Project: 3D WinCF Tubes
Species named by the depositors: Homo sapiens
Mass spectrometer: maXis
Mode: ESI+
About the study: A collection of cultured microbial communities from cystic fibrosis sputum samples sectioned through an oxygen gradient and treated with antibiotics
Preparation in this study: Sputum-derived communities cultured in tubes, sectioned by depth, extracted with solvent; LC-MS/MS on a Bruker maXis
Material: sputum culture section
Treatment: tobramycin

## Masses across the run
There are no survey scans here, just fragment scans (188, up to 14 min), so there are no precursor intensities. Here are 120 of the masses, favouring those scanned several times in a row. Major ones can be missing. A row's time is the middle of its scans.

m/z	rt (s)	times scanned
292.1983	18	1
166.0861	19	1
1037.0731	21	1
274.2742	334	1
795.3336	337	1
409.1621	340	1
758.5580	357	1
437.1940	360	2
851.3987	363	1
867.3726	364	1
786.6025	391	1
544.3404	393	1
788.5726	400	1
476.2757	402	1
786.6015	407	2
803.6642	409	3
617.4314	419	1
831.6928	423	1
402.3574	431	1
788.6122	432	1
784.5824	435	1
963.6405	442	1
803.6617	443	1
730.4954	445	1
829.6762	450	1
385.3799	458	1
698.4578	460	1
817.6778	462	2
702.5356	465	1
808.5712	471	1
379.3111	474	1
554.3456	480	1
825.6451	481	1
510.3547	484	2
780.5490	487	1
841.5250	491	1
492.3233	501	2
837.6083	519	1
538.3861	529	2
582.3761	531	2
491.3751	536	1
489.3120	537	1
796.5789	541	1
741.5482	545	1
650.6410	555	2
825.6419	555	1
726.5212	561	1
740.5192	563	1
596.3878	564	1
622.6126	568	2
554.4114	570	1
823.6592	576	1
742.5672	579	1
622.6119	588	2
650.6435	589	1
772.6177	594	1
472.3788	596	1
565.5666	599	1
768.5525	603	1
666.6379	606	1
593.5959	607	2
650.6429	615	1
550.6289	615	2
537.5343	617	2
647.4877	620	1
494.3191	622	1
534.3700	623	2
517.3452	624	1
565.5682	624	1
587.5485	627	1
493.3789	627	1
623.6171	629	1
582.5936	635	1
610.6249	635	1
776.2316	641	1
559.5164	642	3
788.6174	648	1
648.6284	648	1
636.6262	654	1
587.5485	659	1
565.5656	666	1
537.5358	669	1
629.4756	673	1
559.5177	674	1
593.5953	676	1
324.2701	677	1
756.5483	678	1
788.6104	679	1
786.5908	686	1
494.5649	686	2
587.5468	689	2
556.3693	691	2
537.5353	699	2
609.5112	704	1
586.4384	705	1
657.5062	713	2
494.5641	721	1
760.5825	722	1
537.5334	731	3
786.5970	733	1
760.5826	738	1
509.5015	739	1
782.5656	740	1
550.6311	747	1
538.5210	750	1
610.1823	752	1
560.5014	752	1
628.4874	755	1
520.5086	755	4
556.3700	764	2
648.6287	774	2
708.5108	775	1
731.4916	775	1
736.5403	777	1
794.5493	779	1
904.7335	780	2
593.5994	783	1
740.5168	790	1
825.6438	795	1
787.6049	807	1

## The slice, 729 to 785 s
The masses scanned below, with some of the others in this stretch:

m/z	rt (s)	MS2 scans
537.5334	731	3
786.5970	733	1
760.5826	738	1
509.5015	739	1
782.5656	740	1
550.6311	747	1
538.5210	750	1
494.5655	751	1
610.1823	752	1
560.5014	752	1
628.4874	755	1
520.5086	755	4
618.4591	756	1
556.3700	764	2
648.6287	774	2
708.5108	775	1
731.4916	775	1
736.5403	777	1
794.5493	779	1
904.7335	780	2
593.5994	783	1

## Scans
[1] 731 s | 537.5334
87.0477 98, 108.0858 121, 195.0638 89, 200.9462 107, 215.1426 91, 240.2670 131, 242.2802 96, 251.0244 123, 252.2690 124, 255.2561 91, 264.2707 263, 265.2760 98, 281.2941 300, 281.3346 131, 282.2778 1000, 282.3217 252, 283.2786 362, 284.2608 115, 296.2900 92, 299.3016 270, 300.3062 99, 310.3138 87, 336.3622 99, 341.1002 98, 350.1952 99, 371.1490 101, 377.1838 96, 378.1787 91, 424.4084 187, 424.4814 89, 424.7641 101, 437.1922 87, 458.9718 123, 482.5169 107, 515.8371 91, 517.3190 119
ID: Best ion formula, uncertain: C34H69N2O2+. This scan alone may not settle the call.

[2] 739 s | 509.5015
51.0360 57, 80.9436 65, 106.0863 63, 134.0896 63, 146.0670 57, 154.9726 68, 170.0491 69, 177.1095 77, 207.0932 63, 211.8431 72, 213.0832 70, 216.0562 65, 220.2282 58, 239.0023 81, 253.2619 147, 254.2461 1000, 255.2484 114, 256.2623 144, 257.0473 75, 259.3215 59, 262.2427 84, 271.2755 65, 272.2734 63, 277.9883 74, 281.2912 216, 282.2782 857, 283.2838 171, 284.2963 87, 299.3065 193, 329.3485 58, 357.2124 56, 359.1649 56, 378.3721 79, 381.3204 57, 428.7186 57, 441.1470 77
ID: Small ions: 106.0863 C4H12NO2+. Candidate ion formulas, none certain: C32H65N2O2+, score 0.23.

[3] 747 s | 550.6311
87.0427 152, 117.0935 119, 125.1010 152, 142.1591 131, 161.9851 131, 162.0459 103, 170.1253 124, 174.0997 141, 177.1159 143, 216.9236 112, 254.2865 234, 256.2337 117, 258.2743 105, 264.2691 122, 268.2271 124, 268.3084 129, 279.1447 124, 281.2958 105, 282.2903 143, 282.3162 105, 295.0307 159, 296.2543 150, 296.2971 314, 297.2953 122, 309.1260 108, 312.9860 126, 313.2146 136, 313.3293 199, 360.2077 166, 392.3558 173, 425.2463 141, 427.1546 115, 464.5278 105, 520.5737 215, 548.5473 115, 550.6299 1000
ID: Best ion formula, uncertain: C38H80N+. This scan alone may not settle the call. Some main peaks are unassigned, so the spectrum may be mixed.

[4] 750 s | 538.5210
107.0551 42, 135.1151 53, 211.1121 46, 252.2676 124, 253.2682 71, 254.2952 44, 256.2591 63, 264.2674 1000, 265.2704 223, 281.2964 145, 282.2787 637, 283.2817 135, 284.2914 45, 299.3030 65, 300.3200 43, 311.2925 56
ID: Fragments are those of a ceramide. Mass fits Cer 18:1;O2/16:0, C34H67NO3, as [M+H]+.
Peak assignments: 135.1151 C10H15+; 252.2676 C17H34N+; 264.2674 C18H34N+; 282.2787 C18H36NO+; 284.2914 C18H38NO+; 311.2925 C20H39O2+

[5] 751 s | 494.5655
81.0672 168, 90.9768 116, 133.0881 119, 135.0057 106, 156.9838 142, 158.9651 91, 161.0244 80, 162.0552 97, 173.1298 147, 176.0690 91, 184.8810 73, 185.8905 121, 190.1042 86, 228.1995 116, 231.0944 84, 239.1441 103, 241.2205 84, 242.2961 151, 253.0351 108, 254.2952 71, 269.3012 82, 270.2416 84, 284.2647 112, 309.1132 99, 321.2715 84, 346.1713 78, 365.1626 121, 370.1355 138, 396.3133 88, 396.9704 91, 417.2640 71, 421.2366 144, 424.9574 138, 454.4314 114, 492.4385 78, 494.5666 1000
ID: Best ion formula, uncertain: C34H72N+. This scan alone may not settle the call. Some main peaks are unassigned, so the spectrum may be mixed.

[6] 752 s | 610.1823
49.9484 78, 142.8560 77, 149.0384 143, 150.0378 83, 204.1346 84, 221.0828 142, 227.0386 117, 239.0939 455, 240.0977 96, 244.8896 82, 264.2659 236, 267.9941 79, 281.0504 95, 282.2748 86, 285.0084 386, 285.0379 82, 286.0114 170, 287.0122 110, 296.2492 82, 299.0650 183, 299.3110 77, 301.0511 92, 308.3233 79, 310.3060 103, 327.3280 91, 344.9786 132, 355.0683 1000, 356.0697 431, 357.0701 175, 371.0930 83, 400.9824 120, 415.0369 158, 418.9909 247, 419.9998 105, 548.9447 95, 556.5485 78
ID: Likely siloxane background ion. This scan alone may not settle the call.

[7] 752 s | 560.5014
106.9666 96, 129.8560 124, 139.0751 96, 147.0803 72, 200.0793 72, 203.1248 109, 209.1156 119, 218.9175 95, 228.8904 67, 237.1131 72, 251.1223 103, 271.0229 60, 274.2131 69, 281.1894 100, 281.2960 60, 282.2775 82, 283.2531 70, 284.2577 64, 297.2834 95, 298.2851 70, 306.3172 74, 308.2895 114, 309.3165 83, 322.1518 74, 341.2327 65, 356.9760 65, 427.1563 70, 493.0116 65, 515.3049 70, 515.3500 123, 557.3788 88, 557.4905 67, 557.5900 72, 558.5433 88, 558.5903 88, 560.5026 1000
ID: Elutes with scan 4, and together they fit one molecule, C34H67NO3, as [M+H]+ there and [M+Na]+ here. So this ion is probably C34H67NNaO3+.

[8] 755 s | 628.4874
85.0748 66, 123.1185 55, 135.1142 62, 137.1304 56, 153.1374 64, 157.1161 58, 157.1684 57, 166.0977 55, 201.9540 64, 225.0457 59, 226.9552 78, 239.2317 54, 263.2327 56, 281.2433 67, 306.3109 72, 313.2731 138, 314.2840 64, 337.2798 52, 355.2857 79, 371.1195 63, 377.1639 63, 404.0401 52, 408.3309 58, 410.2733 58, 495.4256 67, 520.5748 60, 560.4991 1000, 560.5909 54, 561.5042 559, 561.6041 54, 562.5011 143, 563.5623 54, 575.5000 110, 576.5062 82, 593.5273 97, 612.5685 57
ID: Small ions: 157.1684 C9H21N2+, 85.0748 C4H9N2+.

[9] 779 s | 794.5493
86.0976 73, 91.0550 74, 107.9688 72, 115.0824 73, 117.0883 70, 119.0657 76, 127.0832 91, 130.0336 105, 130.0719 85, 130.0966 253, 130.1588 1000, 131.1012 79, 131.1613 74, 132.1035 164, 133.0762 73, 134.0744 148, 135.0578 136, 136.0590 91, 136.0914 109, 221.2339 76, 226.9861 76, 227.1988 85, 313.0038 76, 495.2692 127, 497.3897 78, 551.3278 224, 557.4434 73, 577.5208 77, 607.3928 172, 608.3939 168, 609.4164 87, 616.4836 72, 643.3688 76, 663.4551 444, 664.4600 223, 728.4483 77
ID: Small ions: 130.1588 C8H20N+, 91.0550 C7H7+.

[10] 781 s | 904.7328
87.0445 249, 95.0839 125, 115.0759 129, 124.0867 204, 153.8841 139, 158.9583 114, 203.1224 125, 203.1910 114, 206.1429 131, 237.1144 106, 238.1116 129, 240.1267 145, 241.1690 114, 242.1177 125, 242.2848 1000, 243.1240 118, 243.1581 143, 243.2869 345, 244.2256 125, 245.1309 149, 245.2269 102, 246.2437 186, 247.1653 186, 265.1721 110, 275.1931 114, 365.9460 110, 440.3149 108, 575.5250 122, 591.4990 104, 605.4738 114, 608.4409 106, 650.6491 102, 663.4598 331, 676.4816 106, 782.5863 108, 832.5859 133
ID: Small ions: 115.0759 C6H11O2+, 87.0445 C4H7O2+.

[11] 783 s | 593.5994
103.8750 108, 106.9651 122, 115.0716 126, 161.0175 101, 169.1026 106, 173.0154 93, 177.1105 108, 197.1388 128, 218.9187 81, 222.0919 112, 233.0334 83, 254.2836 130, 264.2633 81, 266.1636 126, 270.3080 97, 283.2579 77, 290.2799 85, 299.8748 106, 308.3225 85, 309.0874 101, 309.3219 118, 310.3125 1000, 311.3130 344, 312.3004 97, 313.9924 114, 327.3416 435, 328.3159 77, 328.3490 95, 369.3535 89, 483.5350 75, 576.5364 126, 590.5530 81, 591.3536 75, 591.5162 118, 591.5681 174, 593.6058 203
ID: Likely formula C38H76N2O2 ([M+H]+, ion C38H77N2O2+). Some main peaks are unassigned, so the spectrum may be mixed.

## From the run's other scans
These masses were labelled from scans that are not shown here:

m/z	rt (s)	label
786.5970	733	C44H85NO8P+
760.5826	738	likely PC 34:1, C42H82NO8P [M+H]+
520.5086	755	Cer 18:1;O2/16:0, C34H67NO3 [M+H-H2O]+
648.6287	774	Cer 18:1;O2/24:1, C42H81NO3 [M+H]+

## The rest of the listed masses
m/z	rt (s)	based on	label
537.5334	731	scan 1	tentatively C34H69N2O2+
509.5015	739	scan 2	not assigned
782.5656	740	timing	probably [M+Na]+ of the molecule that gives 760.5826 (likely PC 34:1)
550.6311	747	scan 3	tentatively C38H80N+ (the spectrum may be mixed)
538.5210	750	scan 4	Cer 18:1;O2/16:0, C34H67NO3 [M+H]+
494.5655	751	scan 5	tentatively C34H72N+ (the spectrum may be mixed)
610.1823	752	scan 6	probably a siloxane background ion
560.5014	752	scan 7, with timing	probably [M+Na]+ of the molecule that gives 538.5210 (Cer 18:1;O2/16:0)
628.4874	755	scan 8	not assigned
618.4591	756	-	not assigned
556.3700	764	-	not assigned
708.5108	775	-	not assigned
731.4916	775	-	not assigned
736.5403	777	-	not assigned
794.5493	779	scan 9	not assigned
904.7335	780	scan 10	not assigned
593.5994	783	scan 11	probably C38H76N2O2 [M+H]+ (the spectrum may be mixed)

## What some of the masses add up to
- At 738 s, 2 masses probably come from one molecule, likely PC 34:1 (C42H82NO8P): 760.5826 [M+H]+ and 782.5656 [M+Na]+.
- At 750 s, 2 masses probably come from one molecule, Cer 18:1;O2/16:0 (C34H67NO3): 538.5210 [M+H]+ and 560.5014 [M+Na]+.